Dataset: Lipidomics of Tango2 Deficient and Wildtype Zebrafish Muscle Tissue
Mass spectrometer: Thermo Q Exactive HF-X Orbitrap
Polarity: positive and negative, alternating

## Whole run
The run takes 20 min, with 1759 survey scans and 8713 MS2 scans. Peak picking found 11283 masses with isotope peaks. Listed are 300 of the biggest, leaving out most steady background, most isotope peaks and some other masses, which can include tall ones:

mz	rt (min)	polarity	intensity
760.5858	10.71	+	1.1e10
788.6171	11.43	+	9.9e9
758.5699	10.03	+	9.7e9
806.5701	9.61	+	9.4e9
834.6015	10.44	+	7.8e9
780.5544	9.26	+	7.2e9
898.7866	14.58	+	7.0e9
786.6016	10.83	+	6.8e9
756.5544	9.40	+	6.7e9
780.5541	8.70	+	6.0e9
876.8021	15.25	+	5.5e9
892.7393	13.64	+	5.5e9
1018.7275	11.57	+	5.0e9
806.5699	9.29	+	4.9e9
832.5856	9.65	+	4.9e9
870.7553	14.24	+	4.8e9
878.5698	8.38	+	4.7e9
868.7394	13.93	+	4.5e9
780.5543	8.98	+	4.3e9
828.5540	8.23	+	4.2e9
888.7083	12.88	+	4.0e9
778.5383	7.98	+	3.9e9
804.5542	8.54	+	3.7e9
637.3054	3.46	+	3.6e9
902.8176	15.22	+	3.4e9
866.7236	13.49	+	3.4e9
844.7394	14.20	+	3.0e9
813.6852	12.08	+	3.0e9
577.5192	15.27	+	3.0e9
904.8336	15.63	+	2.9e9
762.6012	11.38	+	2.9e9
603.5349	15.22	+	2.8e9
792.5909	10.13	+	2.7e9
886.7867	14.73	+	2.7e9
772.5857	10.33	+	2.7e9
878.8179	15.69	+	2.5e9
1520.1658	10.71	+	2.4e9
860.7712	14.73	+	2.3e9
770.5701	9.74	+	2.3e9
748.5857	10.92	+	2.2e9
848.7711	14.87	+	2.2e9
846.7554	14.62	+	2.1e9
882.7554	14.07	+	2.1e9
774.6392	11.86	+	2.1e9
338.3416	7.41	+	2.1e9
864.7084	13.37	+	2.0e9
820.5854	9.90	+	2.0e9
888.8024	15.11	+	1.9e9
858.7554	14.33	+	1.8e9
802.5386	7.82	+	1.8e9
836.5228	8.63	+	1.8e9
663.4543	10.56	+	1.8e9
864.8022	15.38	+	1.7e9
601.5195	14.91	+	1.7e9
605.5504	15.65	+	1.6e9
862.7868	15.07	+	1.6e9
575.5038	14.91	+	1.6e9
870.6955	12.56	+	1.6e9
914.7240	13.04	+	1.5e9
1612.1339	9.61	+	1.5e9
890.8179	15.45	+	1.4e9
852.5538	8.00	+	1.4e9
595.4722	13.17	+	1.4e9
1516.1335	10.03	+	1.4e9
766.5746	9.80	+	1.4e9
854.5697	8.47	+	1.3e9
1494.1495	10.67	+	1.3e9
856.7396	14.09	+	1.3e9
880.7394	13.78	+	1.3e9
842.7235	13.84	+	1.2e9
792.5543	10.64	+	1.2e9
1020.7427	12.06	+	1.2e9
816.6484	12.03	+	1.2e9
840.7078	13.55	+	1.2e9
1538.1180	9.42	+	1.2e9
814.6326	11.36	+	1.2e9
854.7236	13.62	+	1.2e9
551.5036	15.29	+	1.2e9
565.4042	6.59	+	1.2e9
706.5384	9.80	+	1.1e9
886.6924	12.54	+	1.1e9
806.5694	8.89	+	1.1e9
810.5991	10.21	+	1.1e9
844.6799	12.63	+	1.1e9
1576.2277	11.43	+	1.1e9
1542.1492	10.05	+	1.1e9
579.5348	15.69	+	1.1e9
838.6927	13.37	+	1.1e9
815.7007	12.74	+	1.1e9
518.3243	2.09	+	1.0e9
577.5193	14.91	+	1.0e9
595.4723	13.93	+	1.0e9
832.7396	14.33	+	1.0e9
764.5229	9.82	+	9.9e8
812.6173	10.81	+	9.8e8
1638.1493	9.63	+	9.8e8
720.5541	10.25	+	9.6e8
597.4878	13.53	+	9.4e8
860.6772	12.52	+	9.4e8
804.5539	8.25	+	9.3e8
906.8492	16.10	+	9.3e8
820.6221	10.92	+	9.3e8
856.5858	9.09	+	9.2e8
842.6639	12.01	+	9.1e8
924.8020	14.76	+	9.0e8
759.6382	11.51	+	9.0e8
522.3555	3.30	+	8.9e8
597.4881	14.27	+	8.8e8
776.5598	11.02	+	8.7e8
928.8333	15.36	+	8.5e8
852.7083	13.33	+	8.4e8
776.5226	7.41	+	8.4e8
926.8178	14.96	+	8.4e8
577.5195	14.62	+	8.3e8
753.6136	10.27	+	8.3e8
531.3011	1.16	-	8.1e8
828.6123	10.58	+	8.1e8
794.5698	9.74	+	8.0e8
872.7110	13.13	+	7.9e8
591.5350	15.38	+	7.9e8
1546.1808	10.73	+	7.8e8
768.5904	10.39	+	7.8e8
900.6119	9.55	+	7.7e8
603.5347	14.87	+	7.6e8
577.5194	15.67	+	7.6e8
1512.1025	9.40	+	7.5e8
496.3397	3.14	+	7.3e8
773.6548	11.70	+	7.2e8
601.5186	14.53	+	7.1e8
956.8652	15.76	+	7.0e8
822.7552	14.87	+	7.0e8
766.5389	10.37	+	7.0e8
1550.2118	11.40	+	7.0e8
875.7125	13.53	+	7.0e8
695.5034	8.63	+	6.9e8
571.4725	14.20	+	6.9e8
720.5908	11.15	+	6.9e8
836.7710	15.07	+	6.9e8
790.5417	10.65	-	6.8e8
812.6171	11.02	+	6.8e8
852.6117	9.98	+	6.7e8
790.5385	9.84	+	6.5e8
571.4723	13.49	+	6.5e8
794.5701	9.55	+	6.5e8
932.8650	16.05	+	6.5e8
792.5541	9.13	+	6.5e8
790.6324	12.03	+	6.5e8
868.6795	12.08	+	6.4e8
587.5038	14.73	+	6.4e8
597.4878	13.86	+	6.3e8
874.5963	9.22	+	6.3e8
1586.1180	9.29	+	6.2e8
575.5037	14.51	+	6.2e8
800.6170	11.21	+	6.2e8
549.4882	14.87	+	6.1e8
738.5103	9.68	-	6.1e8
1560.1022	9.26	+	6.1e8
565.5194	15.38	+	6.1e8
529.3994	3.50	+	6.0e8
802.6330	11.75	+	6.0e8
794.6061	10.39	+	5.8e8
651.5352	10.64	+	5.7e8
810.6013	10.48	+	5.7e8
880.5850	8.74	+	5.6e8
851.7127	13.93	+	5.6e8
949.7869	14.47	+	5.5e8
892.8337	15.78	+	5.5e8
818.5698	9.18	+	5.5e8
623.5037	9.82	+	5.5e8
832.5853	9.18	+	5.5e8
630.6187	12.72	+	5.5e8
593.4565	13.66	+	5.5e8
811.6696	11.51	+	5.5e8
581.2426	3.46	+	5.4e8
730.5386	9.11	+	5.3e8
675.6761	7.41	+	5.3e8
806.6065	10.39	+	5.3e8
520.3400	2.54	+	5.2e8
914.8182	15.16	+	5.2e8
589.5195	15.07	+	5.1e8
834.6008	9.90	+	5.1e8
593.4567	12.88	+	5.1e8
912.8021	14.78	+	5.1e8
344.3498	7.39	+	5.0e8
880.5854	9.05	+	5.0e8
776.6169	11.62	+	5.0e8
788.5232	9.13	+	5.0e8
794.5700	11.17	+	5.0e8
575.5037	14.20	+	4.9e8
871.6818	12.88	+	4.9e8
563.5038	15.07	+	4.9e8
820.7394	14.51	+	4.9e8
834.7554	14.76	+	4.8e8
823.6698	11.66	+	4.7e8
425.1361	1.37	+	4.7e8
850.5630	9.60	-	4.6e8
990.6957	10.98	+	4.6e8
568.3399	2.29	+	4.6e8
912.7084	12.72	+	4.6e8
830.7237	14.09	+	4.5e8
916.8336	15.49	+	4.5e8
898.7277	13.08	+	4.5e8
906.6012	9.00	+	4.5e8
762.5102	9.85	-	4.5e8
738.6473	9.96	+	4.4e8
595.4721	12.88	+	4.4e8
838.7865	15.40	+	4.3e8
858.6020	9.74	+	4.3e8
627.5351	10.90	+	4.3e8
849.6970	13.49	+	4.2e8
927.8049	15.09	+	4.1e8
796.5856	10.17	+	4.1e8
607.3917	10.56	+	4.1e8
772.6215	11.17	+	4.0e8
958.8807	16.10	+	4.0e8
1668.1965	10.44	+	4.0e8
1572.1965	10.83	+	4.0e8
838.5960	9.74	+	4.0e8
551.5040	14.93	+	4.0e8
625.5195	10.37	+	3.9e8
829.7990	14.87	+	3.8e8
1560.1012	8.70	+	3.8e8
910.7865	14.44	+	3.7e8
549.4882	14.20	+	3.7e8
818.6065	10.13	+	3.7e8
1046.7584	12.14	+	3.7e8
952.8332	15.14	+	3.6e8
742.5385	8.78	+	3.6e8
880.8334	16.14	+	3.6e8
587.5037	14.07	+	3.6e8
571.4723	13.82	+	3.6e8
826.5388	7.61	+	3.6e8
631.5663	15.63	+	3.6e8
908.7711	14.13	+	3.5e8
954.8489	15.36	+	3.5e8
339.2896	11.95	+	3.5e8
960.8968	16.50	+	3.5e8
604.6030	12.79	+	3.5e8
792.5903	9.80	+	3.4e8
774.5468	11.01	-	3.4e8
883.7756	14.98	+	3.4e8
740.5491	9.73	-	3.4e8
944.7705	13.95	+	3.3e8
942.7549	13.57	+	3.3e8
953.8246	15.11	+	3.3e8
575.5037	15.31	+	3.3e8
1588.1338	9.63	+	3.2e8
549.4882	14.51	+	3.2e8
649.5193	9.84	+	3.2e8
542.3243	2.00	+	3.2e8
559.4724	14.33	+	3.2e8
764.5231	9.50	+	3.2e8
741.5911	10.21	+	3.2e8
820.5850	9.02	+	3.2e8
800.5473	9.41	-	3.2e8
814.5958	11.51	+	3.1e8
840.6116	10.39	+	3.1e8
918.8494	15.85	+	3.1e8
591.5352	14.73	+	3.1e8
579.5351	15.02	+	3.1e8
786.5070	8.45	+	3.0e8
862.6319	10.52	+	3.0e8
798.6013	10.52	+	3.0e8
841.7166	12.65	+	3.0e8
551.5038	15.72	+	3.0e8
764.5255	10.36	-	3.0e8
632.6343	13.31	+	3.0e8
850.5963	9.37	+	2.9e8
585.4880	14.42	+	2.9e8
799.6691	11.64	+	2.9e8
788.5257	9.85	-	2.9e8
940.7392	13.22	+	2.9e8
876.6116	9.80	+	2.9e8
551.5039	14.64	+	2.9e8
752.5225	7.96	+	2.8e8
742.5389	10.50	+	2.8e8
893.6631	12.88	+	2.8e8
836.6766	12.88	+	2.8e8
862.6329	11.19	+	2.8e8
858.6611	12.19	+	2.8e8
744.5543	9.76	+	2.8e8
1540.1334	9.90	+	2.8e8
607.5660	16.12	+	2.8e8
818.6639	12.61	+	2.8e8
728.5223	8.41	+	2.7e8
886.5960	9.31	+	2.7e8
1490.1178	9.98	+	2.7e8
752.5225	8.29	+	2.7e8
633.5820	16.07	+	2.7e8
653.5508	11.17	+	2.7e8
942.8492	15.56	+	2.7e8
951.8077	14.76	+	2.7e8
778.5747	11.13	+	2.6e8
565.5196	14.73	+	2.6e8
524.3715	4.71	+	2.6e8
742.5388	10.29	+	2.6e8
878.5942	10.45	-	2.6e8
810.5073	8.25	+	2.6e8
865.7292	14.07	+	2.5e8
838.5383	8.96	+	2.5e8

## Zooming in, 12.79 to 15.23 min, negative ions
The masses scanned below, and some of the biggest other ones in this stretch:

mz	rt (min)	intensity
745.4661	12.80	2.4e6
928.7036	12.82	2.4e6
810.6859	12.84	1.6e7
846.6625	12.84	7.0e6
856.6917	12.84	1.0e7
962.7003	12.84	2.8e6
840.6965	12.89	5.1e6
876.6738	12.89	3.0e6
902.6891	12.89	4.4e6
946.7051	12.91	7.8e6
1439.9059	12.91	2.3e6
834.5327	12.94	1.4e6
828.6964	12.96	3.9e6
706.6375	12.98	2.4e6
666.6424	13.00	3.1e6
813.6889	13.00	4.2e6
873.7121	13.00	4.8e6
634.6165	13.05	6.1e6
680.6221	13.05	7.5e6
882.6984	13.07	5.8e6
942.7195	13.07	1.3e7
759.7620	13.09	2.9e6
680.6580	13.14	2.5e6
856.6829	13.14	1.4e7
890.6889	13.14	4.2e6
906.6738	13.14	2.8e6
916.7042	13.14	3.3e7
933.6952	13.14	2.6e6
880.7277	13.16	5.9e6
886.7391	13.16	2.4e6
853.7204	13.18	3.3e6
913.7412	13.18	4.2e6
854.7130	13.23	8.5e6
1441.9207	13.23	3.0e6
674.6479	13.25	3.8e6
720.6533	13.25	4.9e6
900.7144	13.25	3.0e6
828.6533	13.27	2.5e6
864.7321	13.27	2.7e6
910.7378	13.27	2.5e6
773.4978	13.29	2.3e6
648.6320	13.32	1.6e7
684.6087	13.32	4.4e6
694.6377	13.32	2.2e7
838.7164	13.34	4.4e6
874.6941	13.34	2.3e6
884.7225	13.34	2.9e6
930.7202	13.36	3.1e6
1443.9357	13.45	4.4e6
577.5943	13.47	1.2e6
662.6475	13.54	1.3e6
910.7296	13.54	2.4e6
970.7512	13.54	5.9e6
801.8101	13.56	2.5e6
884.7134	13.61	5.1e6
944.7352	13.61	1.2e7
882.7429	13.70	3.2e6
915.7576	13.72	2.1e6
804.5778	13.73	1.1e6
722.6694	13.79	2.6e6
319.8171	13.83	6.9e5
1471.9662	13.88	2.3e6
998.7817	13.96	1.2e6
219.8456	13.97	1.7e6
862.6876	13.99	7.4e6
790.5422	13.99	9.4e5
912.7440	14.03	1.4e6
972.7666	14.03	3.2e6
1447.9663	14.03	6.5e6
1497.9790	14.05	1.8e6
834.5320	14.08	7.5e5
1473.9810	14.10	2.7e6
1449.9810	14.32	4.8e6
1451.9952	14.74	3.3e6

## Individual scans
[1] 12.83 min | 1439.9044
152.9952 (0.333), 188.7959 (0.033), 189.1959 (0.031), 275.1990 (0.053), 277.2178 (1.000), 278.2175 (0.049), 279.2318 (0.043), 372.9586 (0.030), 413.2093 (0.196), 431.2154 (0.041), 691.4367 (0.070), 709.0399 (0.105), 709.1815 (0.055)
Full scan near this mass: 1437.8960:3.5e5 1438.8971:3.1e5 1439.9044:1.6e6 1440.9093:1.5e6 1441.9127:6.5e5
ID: Ion formula probably C81H133O17P2-. Likely class: Glycerophospholipids.
Peak assignments:
  m/z 277.2178 C18H29O2-

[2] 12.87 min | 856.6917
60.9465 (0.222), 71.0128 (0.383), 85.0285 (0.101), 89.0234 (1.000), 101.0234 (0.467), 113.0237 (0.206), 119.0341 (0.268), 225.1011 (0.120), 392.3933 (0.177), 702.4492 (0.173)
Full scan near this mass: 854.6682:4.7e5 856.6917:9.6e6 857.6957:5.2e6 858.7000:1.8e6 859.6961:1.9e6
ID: Ion formula probably C49H94NO10-.

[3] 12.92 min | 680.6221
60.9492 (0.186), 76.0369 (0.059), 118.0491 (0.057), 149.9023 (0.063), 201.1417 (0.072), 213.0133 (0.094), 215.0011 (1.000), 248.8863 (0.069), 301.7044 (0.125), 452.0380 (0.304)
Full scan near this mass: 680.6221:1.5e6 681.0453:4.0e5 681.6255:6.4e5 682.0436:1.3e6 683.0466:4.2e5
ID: Ion formula probably C42H82NO5-. A better scan would help confirm this. Some main peaks are unassigned, so the spectrum may be mixed.

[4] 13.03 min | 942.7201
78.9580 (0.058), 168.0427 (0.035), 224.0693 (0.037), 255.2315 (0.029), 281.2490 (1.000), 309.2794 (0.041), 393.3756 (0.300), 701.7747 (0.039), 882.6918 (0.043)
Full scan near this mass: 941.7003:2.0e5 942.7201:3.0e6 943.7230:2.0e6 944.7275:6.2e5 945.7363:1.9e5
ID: C53H101NO10P-; most likely C52H100NO8P as [M+HCOO]-. No structure assigned.
Peak assignments:
  m/z 281.2490 C18H33O2-
  m/z 393.3756 C26H49O2-

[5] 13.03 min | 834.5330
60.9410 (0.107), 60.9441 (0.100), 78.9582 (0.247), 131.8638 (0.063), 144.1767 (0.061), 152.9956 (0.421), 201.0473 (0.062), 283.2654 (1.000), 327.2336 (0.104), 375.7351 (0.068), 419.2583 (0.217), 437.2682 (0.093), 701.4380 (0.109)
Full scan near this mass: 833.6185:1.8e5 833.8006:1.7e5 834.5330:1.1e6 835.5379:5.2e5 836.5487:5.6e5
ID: C46H77NO10P-; most likely C46H78NO10P as [M-H]-. No structure assigned.
Peak assignments:
  m/z 144.1767 C9H22N-
  m/z 152.9956 C3H6O5P-
  m/z 283.2654 C18H35O2-
  m/z 327.2336 C22H31O2-
  m/z 419.2583 C21H40O6P-
  m/z 437.2682 C21H42O7P-
  m/z 701.4380 C44H62O5P-

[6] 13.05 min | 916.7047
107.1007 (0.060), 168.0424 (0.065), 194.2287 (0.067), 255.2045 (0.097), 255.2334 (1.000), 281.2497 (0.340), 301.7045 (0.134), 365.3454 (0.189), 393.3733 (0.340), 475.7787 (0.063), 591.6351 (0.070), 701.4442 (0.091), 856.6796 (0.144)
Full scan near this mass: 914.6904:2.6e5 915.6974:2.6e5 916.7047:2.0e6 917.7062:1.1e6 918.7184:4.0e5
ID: Fragments are those of a phosphatidylcholine. Mass fits PC 16:0_26:1, C50H98NO8P, as [M+HCOO]-.
Peak assignments:
  m/z 255.2334 C16H31O2-
  m/z 281.2497 C18H33O2-
  m/z 365.3454 C24H45O2-

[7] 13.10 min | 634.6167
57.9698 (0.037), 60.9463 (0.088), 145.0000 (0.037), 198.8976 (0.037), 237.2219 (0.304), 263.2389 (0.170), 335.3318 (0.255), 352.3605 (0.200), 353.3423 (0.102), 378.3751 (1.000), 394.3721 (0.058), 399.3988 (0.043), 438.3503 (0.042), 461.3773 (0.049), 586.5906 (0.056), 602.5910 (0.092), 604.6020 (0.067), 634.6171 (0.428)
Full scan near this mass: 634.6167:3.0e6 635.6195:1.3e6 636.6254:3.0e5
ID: C41H80NO3-; most likely C41H81NO3 as [M-H]-. No structure assigned.
Peak assignments:
  m/z 263.2389 C18H31O-
  m/z 352.3605 C23H46NO-
  m/z 378.3751 C25H48NO-
  m/z 394.3721 C25H48NO2-
  m/z 602.5910 C40H76NO2-
  m/z 634.6171 precursor

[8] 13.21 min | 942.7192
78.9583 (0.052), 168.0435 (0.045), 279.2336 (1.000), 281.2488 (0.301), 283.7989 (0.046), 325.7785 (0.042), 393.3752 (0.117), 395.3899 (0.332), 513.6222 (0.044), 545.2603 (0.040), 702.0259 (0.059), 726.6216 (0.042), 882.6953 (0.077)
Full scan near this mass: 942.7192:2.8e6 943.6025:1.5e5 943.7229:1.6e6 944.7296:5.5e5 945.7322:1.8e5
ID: Fragments are those of a phosphatidylcholine. Mass fits PC 44:2, C52H100NO8P, as [M+HCOO]-.
Peak assignments:
  m/z 168.0435 C4H11NO4P-
  m/z 279.2336 C18H31O2-
  m/z 281.2488 C18H33O2-
  m/z 393.3752 C26H49O2-
  m/z 395.3899 C26H51O2-
  m/z 726.6216 C43H85NO5P-

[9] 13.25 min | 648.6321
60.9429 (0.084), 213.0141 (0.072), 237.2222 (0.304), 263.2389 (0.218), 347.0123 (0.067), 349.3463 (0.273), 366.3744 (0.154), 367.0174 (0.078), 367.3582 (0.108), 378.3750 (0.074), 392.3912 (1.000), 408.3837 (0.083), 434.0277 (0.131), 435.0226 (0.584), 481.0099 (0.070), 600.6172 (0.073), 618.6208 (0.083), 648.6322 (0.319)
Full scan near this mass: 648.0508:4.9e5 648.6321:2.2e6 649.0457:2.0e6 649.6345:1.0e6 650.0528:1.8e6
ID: C42H82NO3-; most likely C42H83NO3 as [M-H]-. No structure assigned.
Peak assignments:
  m/z 263.2389 C18H31O-
  m/z 366.3744 C24H48NO-
  m/z 367.3582 C24H47O2-
  m/z 378.3750 C25H48NO-
  m/z 392.3912 C26H50NO-
  m/z 618.6208 C41H80NO2-
  m/z 648.6322 precursor

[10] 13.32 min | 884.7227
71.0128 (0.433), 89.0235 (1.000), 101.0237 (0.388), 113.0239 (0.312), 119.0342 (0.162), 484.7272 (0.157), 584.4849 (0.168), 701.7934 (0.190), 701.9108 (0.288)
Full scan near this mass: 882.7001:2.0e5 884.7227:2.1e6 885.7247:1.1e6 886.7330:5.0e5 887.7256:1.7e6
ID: Ion formula probably C51H98NO10-.

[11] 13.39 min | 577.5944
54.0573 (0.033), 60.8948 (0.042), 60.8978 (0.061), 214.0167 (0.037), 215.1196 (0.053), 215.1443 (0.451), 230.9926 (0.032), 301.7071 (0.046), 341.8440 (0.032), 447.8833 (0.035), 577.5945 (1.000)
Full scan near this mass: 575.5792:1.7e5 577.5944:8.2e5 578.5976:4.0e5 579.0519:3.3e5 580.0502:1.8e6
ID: Formula candidates: C39H77O2- 0.33.

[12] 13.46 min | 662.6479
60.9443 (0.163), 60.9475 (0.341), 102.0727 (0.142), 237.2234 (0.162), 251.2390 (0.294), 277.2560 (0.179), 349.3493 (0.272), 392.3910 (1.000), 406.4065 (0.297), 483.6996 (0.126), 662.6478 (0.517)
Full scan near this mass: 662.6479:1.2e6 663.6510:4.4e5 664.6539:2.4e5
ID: C43H84NO3-; most likely C43H85NO3 as [M-H]-. No structure assigned.
Peak assignments:
  m/z 237.2234 C16H29O-
  m/z 251.2390 C17H31O-
  m/z 277.2560 C19H33O-
  m/z 349.3493 C24H45O-
  m/z 392.3910 C26H50NO-
  m/z 406.4065 C27H52NO-
  m/z 662.6478 precursor

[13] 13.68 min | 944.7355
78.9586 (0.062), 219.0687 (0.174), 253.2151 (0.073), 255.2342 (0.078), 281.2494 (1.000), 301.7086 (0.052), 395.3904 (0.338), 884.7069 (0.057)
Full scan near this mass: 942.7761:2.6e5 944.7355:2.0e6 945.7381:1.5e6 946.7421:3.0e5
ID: C53H103NO10P-; most likely C52H102NO8P as [M+HCOO]-. No structure assigned. Likely class: Glycerophospholipids.
Peak assignments:
  m/z 78.9586 O3P-
  m/z 255.2342 C16H31O2-
  m/z 281.2494 C18H33O2-
  m/z 395.3904 C26H51O2-

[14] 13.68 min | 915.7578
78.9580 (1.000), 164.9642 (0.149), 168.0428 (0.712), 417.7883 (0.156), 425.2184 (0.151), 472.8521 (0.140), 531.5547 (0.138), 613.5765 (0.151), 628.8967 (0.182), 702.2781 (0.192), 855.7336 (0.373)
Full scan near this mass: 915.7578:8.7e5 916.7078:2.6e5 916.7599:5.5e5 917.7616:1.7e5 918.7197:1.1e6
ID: Fragments are those of a sphingomyelin. Mass fits SM 46:1;O2, C51H103N2O6P, as [M+HCOO]-.
Peak assignments:
  m/z 168.0428 C8H8O4-•
  m/z 531.5547 C37H71O-
  m/z 855.7336 C50H100N2O6P-

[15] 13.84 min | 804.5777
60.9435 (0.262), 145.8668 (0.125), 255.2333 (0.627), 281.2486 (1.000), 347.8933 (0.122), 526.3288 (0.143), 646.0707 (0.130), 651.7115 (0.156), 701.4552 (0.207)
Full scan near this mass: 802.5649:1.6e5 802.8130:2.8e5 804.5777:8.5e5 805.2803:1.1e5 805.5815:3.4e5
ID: [M+HCOO]- of PC 34:1, C42H82NO8P.
Peak assignments:
  m/z 255.2333 C16H31O2-
  m/z 281.2486 C18H33O2-

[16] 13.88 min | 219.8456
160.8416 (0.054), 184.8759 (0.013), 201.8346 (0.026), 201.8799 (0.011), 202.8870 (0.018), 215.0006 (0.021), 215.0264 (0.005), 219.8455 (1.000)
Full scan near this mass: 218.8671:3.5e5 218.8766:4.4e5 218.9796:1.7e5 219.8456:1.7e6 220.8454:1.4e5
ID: Likely inorganic or metal-containing ion.

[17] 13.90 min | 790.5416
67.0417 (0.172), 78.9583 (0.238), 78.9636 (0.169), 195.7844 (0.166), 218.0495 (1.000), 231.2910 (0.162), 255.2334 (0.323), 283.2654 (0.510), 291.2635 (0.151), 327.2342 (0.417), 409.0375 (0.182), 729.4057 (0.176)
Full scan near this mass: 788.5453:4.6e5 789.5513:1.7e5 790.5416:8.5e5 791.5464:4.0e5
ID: Ion formula probably C45H77NO8P-. A better scan would help confirm this.

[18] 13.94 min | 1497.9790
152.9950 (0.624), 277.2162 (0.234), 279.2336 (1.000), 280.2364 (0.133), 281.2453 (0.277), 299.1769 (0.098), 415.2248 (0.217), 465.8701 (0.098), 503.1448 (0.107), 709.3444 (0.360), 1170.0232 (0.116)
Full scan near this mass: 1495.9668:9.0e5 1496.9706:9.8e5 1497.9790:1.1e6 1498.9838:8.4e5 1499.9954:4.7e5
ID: Ion formula probably C85H141O17P2-. What was isolated is the M+2 isotope of that ion.

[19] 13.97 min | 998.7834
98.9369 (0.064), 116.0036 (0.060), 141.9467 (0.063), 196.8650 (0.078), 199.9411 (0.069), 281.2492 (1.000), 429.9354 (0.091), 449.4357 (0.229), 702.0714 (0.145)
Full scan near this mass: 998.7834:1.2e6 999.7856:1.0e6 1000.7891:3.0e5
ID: Ion formula probably C57H109NO10P-. A better scan would help confirm this.
Peak assignments:
  m/z 281.2492 C18H33O2-

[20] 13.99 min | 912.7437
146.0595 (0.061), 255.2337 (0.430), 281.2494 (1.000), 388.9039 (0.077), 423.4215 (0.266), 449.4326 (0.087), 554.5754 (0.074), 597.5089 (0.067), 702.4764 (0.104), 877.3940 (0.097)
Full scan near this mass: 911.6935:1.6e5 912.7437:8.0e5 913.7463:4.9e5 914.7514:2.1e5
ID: C53H103NO8P-; most likely C53H104NO8P as [M-H]-. No structure assigned. Likely class: Glycerophospholipids.
Peak assignments:
  m/z 255.2337 C16H31O2-
  m/z 281.2494 C18H33O2-
  m/z 423.4215 C28H55O2-

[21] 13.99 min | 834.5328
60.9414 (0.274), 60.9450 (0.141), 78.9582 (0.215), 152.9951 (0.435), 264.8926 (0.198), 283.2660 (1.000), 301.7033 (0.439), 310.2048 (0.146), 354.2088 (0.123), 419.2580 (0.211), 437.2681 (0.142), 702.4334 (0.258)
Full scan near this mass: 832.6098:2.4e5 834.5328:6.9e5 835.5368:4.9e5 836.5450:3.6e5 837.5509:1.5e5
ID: Ion formula probably C46H77NO10P-.
Peak assignments:
  m/z 283.2660 C18H35O2-
  m/z 310.2048 C17H28NO4-
  m/z 354.2088 C22H28NO3-
  m/z 419.2580 C21H40O6P-
  m/z 437.2681 C21H42O7P-
  m/z 702.4334 C43H61NO5P-

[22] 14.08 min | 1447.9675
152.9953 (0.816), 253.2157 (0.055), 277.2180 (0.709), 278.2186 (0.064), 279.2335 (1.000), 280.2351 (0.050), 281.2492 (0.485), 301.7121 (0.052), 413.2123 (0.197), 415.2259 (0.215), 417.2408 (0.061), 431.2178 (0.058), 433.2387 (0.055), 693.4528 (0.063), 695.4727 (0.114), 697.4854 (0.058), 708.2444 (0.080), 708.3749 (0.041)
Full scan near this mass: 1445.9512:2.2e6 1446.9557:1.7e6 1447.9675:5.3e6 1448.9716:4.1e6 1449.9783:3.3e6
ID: C81H141O17P2-; most likely C81H142O17P2 as [M-H]-. No structure assigned.
Peak assignments:
  m/z 277.2180 C18H29O2-
  m/z 279.2335 C18H31O2-
  m/z 281.2492 C18H33O2-
  m/z 415.2259 C21H36O6P-

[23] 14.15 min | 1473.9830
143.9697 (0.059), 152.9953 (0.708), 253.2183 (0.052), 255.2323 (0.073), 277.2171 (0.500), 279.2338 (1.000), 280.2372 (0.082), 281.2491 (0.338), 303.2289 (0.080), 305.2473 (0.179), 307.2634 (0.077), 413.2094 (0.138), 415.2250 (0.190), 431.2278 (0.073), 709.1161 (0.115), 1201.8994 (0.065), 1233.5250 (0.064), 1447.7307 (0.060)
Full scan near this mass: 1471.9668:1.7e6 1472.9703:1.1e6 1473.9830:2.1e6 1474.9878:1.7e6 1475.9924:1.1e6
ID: C83H143O17P2-; most likely C83H144O17P2 as [M-H]-. No structure assigned.

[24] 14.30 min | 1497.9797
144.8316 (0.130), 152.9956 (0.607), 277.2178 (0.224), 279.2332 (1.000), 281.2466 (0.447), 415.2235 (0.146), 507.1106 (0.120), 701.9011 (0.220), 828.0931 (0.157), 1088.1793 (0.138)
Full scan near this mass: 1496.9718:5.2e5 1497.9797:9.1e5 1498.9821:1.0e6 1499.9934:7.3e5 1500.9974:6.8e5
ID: Ion formula probably C83H144NaO17P2-. This ion alone may not settle the call.
Peak assignments:
  m/z 277.2178 C18H29O2-
  m/z 279.2332 C18H31O2-
  m/z 281.2466 C16H34NaO2-
  m/z 415.2235 C19H37NaO6P-

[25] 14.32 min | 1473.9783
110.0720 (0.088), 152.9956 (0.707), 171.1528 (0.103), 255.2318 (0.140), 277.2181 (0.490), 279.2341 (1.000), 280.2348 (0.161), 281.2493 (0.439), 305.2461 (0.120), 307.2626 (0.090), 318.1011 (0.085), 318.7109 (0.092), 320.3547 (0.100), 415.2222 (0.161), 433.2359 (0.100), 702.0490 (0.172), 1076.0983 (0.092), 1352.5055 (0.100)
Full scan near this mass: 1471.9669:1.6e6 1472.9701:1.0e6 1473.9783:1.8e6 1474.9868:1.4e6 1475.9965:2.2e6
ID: Ion formula probably C83H143O17P2-.
Peak assignments:
  m/z 152.9956 C3H6O5P-
  m/z 277.2181 C18H29O2-
  m/z 279.2341 C18H31O2-
  m/z 281.2493 C18H33O2-

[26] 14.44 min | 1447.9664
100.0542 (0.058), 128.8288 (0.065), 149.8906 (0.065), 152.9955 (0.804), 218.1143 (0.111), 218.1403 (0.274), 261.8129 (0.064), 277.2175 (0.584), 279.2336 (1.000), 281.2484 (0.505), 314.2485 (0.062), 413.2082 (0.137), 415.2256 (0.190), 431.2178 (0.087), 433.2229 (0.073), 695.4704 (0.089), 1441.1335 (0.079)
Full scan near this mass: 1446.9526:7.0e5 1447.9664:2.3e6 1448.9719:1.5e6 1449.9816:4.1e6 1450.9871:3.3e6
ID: C81H141O17P2-; most likely C81H142O17P2 as [M-H]-. No structure assigned.
Peak assignments:
  m/z 152.9955 C3H6O5P-
  m/z 277.2175 C18H29O2-
  m/z 279.2336 C18H31O2-
  m/z 415.2256 C21H36O6P-

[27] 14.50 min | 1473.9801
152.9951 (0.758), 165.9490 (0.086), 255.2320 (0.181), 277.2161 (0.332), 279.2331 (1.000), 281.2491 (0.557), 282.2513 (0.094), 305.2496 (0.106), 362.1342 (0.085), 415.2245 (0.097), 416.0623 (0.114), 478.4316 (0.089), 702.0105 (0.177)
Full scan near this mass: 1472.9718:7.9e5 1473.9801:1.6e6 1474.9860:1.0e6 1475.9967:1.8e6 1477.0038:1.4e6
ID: C83H143O17P2-; most likely C83H144O17P2 as [M-H]-. No structure assigned.
Peak assignments:
  m/z 279.2331 C18H31O2-
  m/z 281.2491 C18H33O2-
  m/z 305.2496 C20H33O2-

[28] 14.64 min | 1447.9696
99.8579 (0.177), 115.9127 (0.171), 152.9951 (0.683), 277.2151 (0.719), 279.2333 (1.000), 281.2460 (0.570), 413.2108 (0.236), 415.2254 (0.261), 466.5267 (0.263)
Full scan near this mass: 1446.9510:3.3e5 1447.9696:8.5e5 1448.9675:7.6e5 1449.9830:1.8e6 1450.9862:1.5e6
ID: Tentatively the lipid CL 70:5 (C79H144O17P2, [M+Na-2H]-). This ion alone may not settle the call.
Peak assignments:
  m/z 277.2151 C16H30NaO2-
  m/z 279.2333 C18H31O2-

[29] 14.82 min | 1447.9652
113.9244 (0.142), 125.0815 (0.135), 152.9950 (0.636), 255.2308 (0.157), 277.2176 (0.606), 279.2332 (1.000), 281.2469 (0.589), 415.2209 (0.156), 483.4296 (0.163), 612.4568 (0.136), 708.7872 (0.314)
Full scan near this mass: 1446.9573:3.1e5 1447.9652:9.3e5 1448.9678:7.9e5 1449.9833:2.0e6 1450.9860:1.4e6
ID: C81H141O17P2-; most likely C81H142O17P2 as [M-H]-. No structure assigned.

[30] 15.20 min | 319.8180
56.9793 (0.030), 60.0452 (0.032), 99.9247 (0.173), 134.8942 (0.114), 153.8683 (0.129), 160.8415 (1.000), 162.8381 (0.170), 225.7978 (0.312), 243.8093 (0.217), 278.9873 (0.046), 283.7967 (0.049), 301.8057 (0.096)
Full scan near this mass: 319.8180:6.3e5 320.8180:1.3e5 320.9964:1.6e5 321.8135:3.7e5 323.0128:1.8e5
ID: Likely inorganic or metal-containing ion.

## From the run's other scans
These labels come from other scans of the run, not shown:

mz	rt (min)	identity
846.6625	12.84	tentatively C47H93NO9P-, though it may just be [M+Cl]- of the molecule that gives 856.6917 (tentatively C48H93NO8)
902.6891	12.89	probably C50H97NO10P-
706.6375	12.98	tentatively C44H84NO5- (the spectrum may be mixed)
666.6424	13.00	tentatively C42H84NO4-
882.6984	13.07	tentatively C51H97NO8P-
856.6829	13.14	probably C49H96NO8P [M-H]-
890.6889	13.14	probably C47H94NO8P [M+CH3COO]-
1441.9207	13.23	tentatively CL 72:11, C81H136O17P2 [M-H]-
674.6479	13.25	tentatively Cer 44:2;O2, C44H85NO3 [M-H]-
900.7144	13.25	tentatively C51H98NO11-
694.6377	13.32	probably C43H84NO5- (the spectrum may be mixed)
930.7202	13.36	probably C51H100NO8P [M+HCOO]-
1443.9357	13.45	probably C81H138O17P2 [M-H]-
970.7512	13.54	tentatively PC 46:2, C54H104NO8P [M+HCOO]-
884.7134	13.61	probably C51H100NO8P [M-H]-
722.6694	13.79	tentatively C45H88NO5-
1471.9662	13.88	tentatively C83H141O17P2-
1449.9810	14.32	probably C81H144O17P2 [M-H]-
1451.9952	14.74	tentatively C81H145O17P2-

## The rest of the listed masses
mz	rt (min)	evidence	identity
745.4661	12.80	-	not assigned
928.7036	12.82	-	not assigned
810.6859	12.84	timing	probably [M-H]- of the molecule that gives 856.6917 (tentatively C48H93NO8)
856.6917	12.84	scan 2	tentatively C49H94NO10-, which with 810.6859 fits [M+HCOO]- of C48H93NO8
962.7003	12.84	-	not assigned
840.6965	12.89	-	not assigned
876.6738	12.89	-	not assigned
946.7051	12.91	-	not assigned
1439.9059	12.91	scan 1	tentatively C81H133O17P2-
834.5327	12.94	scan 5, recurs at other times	probably C46H78NO10P [M-H]- (perhaps background, or a peak's tail)
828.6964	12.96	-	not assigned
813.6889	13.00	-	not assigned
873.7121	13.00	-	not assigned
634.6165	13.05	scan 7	probably C41H81NO3 [M-H]-
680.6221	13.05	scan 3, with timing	probably [M+HCOO]- of the molecule that gives 634.6165 (C41H81NO3)
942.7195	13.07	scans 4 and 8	PC 44:2, C52H100NO8P [M+HCOO]-
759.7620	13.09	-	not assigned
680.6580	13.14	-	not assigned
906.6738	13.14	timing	probably [M+Cl]- of the molecule that gives 916.7042 (PC 16:0_26:1)
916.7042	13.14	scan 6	PC 16:0_26:1, C50H98NO8P [M+HCOO]-
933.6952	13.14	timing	probably [M+NO3]- of the molecule that gives 916.7042 (PC 16:0_26:1)
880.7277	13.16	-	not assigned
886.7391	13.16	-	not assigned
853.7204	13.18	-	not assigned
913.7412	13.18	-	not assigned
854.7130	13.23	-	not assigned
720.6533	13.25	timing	probably [M+HCOO]- of the molecule that gives 674.6479 (tentatively Cer 44:2;O2)
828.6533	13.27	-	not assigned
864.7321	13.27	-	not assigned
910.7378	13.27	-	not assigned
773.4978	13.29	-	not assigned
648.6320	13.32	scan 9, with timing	probably [M-H]- of the molecule that gives 694.6377 (C42H83NO3)
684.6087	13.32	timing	probably [M+Cl]- of the molecule that gives 694.6377 (C42H83NO3)
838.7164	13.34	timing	probably [M-H]- of the molecule that gives 884.7225 (tentatively C50H97NO8)
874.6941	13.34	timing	probably [M+Cl]- of the molecule that gives 884.7225 (tentatively C50H97NO8)
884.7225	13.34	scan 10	tentatively C51H98NO10-, which with 838.7164 and 874.6941 fits [M+HCOO]- of C50H97NO8
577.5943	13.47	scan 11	not assigned
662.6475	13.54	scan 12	probably C43H85NO3 [M-H]-
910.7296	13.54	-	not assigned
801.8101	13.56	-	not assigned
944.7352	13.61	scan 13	probably C52H102NO8P [M+HCOO]-
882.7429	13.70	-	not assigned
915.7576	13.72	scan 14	SM 46:1;O2, C51H103N2O6P [M+HCOO]-
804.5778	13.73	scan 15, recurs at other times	PC 34:1, C42H82NO8P [M+HCOO]- (perhaps background, or a peak's tail)
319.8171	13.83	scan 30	probably an inorganic or metal-containing ion
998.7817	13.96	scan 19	tentatively C57H109NO10P-
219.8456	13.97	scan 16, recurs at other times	probably an inorganic or metal-containing ion (perhaps background, or a peak's tail)
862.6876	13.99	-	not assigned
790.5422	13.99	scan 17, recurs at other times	tentatively C45H77NO8P- (perhaps background, or a peak's tail)
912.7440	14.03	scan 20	probably C53H104NO8P [M-H]-
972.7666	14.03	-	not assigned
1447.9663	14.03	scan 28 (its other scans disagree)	tentatively CL 70:5, C79H144O17P2 [M+Na-2H]-
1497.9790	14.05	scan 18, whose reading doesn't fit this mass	not assigned
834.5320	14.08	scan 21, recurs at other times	tentatively C46H77NO10P- (perhaps background, or a peak's tail)
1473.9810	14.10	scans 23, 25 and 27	probably C83H144O17P2 [M-H]-

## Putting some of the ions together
- At 12.84 min, 2 masses probably come from one molecule, C48H93NO8: 856.6917 [M+HCOO]- and 810.6859 [M-H]-.
- At 13.05 min, 2 masses probably come from one molecule, C41H81NO3: 634.6165 [M-H]- and 680.6221 [M+HCOO]-.
- At 13.14 min, 3 masses probably come from one molecule, PC 16:0_26:1 (C50H98NO8P): 916.7042 [M+HCOO]-, 906.6738 [M+Cl]- and 933.6952 [M+NO3]-.
- At 13.25 min, 2 masses probably come from one molecule, tentatively Cer 44:2;O2 (C44H85NO3): 674.6479 [M-H]- and 720.6533 [M+HCOO]-.
- At 13.32 min, 3 masses probably come from one molecule, C42H83NO3: 694.6377 [M+HCOO]-, 648.6320 [M-H]- and 684.6087 [M+Cl]-.
- At 13.34 min, 3 masses probably come from one molecule, C50H97NO8: 884.7225 [M+HCOO]-, 838.7164 [M-H]- and 874.6941 [M+Cl]-.